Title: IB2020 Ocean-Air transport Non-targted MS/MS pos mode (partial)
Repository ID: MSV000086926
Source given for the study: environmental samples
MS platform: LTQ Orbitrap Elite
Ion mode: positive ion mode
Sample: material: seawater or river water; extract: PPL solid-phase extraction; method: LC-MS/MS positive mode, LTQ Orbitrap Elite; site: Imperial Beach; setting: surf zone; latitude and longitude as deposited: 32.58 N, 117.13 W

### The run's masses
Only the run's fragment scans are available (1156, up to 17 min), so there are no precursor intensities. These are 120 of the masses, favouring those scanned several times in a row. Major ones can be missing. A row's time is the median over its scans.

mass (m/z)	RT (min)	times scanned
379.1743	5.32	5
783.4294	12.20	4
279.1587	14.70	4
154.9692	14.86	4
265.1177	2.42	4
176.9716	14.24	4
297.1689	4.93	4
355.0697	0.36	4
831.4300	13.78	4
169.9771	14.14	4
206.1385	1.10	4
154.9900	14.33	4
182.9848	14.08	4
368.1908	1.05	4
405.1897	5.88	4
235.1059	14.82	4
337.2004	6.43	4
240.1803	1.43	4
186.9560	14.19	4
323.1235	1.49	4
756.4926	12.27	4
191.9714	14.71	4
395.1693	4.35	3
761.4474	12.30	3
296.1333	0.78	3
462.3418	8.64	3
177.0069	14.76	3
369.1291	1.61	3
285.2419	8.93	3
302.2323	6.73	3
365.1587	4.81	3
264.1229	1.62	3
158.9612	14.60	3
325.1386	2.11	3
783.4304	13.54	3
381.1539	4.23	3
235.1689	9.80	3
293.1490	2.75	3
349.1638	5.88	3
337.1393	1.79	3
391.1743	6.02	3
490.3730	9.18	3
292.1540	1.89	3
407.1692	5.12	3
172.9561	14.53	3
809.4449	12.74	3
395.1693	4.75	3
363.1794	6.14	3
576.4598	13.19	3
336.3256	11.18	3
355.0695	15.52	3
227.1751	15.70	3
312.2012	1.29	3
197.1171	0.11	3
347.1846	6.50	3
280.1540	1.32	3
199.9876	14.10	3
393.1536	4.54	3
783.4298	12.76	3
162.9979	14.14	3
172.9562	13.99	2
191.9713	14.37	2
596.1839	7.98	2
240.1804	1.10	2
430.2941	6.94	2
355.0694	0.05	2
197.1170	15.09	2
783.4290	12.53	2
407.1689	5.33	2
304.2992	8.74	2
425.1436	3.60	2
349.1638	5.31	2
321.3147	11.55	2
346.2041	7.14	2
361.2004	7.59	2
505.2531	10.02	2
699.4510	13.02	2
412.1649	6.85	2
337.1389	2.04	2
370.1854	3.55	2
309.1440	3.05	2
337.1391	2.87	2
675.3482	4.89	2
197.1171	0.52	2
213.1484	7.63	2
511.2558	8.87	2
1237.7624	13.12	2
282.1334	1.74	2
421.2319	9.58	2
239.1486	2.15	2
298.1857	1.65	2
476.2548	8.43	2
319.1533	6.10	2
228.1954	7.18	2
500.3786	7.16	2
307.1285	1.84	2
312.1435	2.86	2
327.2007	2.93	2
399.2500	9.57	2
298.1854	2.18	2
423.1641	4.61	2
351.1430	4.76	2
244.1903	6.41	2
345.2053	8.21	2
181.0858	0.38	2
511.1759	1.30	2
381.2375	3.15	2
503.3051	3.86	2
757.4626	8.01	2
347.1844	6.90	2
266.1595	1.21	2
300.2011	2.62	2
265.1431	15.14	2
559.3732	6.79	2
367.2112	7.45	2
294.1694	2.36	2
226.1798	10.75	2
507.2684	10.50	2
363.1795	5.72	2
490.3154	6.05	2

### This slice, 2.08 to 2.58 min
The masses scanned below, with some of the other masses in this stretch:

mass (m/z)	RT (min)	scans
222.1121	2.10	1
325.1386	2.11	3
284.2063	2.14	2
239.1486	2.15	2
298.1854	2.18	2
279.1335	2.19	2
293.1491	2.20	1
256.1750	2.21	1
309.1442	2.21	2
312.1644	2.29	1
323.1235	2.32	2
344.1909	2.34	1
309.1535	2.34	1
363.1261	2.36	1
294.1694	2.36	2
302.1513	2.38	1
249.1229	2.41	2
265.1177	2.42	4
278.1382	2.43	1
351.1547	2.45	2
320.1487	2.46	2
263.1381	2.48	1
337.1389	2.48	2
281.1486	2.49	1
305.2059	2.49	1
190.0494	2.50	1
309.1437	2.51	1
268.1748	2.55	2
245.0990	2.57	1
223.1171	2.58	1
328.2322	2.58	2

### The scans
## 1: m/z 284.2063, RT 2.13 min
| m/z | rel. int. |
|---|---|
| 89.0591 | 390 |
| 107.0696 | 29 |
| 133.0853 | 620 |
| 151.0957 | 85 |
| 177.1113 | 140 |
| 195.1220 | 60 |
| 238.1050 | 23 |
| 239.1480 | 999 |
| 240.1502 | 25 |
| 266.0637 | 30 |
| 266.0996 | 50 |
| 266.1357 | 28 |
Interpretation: Tentatively 3,6,9,12,15-Pentaoxaheptadecan-1-ol, CCOCCOCCOCCOCCOCCO (C12H26O6, [M+NH4]+). Likely class: Organooxygen compounds.
Chance of each structure for C12H26O6 [M+NH4]+: 3,6,9,12,15-Pentaoxaheptadecan-1-ol, CCOCCOCCOCCOCCOCCO: 0.54; something else: 0.46
Peak formulas, by exact mass: 89.0591 C4H9O2+; 133.0853 C6H13O3+; 151.0957 C6H15O4+; 195.1220 C8H19O5+ (C4H11NO lost); 239.1480 C10H23O6+ (C2H7N lost)

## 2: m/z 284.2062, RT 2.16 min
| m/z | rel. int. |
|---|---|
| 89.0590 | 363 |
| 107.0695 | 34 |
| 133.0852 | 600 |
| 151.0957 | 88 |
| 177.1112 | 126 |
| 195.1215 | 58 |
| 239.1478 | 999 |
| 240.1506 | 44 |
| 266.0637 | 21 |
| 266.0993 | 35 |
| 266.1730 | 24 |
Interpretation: Tentatively 3,6,9,12,15-Pentaoxaheptadecan-1-ol, CCOCCOCCOCCOCCOCCO (C12H26O6, [M+NH4]+). Likely class: Organooxygen compounds.
Chance of each structure for C12H26O6 [M+NH4]+: 3,6,9,12,15-Pentaoxaheptadecan-1-ol, CCOCCOCCOCCOCCOCCO: 0.54; something else: 0.46
Peak formulas, by exact mass: 89.0590 C4H9O2+; 133.0852 C6H13O3+; 151.0957 C6H15O4+; 195.1215 C8H19O5+ (C4H11NO lost); 239.1478 C10H23O6+ (C2H7N lost)

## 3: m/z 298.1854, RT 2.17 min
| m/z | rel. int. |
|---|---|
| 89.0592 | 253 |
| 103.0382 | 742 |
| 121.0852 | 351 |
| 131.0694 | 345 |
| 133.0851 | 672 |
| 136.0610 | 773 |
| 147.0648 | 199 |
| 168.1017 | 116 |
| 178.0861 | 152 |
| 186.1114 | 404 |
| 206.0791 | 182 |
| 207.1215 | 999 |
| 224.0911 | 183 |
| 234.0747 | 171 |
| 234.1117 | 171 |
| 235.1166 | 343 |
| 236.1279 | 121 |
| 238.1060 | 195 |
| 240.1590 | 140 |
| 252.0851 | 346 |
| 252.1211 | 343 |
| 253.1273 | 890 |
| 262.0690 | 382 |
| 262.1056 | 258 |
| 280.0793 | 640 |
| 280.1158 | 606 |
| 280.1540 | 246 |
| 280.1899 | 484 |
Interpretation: Composition C12H28NO7+; not identified further.

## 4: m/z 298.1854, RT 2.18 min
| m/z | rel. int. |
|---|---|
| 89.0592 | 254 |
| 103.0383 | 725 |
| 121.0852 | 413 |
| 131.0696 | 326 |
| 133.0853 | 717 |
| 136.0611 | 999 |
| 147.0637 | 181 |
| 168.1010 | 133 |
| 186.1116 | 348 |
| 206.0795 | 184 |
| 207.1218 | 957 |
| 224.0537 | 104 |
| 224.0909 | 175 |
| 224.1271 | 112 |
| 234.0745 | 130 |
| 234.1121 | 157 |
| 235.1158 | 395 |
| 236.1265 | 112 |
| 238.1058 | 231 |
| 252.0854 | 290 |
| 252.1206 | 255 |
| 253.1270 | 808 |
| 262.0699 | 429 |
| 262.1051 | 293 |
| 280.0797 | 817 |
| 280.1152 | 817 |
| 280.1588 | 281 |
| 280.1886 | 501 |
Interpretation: Composition C12H28NO7+; not identified further. This scan alone may not settle the call.

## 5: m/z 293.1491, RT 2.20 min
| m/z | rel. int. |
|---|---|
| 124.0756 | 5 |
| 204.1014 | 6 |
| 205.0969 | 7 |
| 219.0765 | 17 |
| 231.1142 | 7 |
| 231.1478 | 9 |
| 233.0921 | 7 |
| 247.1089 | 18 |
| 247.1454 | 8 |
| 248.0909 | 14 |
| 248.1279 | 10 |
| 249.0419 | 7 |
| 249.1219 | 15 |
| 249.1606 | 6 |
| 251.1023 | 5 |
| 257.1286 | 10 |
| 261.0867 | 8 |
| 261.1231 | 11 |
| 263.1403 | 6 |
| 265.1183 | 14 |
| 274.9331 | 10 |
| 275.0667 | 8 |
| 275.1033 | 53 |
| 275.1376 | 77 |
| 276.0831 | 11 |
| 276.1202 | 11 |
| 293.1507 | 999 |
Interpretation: Mass differences fit H2O to 275.1376, CH4O to 261.1231, CH3NO to 248.1279, C2H7N to 248.0909.

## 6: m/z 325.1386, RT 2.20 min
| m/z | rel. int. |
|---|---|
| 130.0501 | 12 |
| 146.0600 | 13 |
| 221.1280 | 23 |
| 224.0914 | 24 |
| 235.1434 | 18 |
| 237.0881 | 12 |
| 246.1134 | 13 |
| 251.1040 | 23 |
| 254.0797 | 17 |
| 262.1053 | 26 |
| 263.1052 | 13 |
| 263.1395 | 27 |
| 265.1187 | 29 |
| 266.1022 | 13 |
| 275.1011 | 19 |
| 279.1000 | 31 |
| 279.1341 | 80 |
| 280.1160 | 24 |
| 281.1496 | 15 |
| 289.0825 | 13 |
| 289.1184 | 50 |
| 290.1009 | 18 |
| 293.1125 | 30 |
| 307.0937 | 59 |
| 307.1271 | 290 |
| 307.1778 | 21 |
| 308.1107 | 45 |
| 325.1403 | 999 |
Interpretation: Mass differences fit NH3 to 308.1107, H2O to 307.1271, CH4O to 293.1125. Formula candidates: C15H21N2O6+, score 0.94. Top candidate: [M+H]+ of C15H20N2O6. Under C15H21N2O6+: peaks explained: 308.1107 C15H18NO6+, 307.1271 C15H19N2O5+, 293.1125 C14H17N2O5+, 290.1009 C15H16NO5+, 280.1160 C14H18NO5+, 275.1011 C14H15N2O4+, 262.1053 C14H16NO4+, 254.0797 C15H12NO3+, 235.1434 C13H19N2O2+, 224.0914 C11H14NO4+, 221.1280 C12H17N2O2+, 146.0600 C9H8NO+.

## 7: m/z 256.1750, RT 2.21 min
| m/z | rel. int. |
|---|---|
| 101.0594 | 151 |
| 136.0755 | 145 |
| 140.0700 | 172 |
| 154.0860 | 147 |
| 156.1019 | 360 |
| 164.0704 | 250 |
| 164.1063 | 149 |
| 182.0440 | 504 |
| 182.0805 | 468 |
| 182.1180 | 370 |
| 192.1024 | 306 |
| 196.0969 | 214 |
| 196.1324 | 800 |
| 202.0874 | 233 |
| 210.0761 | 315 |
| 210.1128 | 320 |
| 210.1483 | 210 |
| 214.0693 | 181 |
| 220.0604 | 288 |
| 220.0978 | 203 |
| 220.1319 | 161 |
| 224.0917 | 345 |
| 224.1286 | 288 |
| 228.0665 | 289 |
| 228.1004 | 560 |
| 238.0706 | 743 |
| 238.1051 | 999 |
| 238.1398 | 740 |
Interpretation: Best ion formula, uncertain: C10H26NO6+. Another ion of the same compound would help confirm this.

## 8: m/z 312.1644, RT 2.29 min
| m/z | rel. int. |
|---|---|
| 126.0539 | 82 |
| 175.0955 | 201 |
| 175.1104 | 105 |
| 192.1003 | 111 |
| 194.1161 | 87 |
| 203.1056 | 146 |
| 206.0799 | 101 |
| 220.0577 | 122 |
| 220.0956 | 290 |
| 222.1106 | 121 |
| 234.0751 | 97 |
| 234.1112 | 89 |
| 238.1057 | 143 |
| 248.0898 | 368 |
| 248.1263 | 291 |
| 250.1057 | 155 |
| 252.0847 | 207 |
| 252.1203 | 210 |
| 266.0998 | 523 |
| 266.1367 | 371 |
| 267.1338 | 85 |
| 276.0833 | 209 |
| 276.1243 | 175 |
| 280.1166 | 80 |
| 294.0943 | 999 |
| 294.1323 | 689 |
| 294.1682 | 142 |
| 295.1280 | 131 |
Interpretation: Best ion formula, uncertain: C12H26NO8+. This scan alone may not settle the call.

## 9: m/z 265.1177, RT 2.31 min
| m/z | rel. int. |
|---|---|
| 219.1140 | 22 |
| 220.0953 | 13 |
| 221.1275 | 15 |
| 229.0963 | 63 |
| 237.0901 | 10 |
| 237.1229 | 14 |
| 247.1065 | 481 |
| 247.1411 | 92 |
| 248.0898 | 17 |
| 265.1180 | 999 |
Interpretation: C13H17N2O4+; most likely C13H16N2O4 as [M+H]+. No structure assigned.
Peak formulas, by exact mass: 229.0963 C13H13N2O2+ (2 H2O lost); 247.1065 C13H15N2O3+ (H2O lost); 265.1180 C13H17N2O4+ precursor

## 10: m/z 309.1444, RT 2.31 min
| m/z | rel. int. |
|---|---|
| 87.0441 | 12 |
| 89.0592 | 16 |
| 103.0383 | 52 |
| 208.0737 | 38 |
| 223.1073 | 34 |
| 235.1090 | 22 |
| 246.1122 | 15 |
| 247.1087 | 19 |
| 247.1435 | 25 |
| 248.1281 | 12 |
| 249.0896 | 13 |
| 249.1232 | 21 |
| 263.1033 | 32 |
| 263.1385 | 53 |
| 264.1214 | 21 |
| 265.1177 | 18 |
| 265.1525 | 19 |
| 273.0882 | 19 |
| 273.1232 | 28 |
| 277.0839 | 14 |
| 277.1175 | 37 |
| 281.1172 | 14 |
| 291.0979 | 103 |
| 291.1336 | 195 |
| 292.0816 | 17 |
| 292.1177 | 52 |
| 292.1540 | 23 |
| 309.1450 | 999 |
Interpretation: Mass differences fit NH3 to 292.1177, H2O to 291.1336, CH4O to 277.1175, CH2O2 to 263.1385. Small ions: 103.0383 C4H7O3+, 89.0592 C4H9O2+.

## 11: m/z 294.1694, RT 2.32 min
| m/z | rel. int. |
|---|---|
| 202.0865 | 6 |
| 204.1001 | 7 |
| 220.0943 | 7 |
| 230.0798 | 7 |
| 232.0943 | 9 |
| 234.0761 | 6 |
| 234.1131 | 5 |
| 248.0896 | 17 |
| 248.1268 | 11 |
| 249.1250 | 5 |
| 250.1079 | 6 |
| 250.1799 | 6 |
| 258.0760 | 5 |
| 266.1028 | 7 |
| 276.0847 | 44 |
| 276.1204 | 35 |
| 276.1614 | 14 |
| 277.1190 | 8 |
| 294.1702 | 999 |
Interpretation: Mass differences fit CO2 to 250.1799, C2H6O to 248.1268.

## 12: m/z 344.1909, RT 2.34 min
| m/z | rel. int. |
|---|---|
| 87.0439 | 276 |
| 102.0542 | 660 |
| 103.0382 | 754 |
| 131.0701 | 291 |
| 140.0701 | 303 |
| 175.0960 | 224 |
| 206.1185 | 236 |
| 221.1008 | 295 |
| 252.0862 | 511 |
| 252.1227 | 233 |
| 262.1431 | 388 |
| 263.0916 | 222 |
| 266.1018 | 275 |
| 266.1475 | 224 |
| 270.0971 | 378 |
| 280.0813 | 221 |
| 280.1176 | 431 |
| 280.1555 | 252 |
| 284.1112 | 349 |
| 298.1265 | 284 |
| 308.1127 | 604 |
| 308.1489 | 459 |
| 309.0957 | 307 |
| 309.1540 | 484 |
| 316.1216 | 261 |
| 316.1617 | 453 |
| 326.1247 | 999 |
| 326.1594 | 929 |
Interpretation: Small ions: 140.0701 C7H10NO2+, 103.0382 C4H7O3+, 102.0542 C4H8NO2+, 87.0439 C4H7O2+.

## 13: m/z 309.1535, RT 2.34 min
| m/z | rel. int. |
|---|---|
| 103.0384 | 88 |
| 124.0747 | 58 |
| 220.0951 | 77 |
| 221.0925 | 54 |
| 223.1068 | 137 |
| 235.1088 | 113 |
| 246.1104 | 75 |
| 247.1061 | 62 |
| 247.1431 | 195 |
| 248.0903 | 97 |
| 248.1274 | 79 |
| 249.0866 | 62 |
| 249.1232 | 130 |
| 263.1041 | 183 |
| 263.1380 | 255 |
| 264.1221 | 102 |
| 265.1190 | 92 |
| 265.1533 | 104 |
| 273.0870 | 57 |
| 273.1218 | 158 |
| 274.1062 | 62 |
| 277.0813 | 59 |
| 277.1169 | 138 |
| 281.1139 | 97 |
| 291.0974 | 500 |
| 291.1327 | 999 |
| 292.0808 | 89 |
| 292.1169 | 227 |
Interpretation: Small ions: 124.0747 C7H10NO+, 103.0384 C4H7O3+.

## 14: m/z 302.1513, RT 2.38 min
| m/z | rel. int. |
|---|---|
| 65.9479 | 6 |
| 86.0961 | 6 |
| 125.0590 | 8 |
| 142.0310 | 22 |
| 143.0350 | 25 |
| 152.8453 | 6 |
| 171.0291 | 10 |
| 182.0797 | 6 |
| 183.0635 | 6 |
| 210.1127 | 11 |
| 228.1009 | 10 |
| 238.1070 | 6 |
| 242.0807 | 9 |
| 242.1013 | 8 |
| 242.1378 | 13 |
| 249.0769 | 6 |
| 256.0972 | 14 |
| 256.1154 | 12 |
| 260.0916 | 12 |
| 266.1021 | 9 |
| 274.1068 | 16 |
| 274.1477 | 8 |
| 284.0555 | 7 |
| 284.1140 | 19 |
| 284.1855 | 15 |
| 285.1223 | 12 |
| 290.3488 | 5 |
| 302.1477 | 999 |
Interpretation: Small ions: 125.0590 C7H9O2+, 86.0961 C5H12N+. Commonly read as 86.0961 (leucine or isoleucine immonium), though other structures fit.

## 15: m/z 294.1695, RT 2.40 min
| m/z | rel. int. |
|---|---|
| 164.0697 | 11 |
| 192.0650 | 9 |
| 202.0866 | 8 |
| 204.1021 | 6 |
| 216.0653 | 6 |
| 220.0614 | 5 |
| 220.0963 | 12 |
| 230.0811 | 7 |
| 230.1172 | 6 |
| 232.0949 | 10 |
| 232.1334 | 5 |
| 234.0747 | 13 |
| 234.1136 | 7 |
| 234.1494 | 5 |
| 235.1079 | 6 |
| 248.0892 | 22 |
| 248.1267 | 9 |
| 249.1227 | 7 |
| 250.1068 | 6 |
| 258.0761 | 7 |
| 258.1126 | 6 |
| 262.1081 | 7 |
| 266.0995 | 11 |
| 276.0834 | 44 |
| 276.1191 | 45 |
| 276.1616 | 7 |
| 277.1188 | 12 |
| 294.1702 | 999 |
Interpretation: Mass differences fit C2H6O to 248.1267.

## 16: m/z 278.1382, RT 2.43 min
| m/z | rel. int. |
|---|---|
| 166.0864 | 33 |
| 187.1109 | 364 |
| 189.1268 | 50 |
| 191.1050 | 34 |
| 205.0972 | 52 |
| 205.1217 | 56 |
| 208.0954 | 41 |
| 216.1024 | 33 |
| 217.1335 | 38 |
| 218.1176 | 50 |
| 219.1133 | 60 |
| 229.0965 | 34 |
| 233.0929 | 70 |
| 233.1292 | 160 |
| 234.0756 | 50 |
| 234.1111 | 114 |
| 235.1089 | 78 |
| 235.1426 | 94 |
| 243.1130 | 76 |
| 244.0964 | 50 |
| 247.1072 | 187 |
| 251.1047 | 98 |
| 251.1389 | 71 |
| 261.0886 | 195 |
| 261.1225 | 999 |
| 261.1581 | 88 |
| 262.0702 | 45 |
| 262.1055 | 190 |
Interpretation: Probably not a sample metabolite as such: calcium adduct ion, CaC9H24N3O4+.

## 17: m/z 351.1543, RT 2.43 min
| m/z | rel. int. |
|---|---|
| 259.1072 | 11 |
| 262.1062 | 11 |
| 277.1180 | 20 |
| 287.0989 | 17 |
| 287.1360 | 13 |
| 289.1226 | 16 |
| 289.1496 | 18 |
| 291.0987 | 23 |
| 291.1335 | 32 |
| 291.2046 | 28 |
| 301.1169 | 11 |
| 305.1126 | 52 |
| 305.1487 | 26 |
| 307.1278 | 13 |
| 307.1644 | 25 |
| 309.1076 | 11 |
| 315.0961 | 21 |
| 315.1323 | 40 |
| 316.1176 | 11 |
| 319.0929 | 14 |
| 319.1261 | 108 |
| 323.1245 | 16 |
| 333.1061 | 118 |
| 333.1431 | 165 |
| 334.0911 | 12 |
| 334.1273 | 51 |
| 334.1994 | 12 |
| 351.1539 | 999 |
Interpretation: Best ion formula, uncertain: C17H23N2O6+.
Peak formulas, by exact mass: 259.1072 C14H15N2O3+ (C3H8O3 lost); 262.1062 C14H16NO4+ (C3H7NO2 lost); 301.1169 C16H17N2O4+; 305.1487 C16H21N2O4+ (CH2O2 lost); 307.1278 C15H19N2O5+ (C2H4O lost); 307.1644 C16H23N2O4+ (CO2 lost); 315.1323 C17H19N2O4+ (2 H2O lost); 319.1261 C16H19N2O5+ (CH4O lost); 333.1431 C17H21N2O5+ (H2O lost); 334.1273 C17H20NO6+ (NH3 lost); 351.1539 C17H23N2O6+ precursor

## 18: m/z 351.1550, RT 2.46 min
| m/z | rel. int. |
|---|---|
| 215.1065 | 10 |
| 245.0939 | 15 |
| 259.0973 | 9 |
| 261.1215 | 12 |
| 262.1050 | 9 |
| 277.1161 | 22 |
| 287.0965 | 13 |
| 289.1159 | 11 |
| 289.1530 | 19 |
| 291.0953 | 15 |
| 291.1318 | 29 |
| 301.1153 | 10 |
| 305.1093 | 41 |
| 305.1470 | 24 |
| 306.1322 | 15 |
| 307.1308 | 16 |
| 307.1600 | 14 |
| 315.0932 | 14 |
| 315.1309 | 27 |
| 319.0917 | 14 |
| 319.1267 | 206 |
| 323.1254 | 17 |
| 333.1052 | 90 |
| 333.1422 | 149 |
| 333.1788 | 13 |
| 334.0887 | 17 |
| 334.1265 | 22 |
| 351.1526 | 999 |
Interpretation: Best ion formula, uncertain: C17H23N2O6+.
Peak formulas, by exact mass: 261.1215 C14H17N2O3+ (C3H6O3 lost); 262.1050 C14H16NO4+ (C3H7NO2 lost); 277.1161 C14H17N2O4+ (C3H6O2 lost); 289.1159 C15H17N2O4+ (C2H6O2 lost); 289.1530 C16H21N2O3+ (CH2O3 lost); 291.0953 C14H15N2O5+ (C3H8O lost); 291.1318 C15H19N2O4+ (C2H4O2 lost); 305.1470 C16H21N2O4+ (CH2O2 lost); 306.1322 C16H20NO5+ (CH3NO lost); 319.1267 C16H19N2O5+ (CH4O lost); 333.1422 C17H21N2O5+ (H2O lost); 334.1265 C17H20NO6+ (NH3 lost); 351.1526 C17H23N2O6+ precursor

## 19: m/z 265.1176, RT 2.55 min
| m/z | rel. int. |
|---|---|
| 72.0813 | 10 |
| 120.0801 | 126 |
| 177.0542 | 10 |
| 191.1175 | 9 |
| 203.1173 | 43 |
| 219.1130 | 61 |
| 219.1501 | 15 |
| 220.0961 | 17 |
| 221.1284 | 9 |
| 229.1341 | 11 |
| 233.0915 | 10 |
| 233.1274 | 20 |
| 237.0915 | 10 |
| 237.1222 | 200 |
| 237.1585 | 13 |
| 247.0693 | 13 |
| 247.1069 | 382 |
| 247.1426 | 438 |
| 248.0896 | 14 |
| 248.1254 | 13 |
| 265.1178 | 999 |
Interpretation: Composition C13H17N2O4+; not identified further.
Peak formulas, by exact mass: 120.0801 C8H10N+; 203.1173 C12H15N2O+ (CH2O3 lost); 237.1222 C12H17N2O3+ (CO lost); 247.1069 C13H15N2O3+ (H2O lost); 265.1178 C13H17N2O4+ precursor

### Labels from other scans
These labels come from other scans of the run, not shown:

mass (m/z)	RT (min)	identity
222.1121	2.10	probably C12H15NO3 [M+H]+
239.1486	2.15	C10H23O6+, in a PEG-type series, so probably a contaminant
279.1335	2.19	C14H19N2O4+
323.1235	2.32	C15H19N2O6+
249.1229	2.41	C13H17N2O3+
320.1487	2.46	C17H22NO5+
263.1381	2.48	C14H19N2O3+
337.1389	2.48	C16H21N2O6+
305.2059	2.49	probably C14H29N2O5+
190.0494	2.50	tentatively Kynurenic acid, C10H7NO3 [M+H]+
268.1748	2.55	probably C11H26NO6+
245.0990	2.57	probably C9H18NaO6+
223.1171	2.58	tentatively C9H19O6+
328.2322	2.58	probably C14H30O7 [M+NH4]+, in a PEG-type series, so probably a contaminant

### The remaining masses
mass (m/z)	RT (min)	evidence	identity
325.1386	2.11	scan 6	no label
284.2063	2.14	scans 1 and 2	tentatively 3,6,9,12,15-Pentaoxaheptadecan-1-ol, C12H26O6 [M+NH4]+, usually a lab contaminant
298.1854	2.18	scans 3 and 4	probably C12H28NO7+, in a PEG-type series, so probably a contaminant
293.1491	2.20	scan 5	no label
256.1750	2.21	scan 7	tentatively C10H26NO6+, in a PEG-type series, so probably a contaminant
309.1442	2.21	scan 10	no label
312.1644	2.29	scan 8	tentatively C12H26NO8+
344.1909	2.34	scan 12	no label
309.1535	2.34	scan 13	no label
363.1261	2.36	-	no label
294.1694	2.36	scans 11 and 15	no label
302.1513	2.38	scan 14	no label
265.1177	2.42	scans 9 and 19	probably C13H16N2O4 [M+H]+
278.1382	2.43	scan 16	probably a calcium adduct ion
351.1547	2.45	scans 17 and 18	tentatively C17H23N2O6+
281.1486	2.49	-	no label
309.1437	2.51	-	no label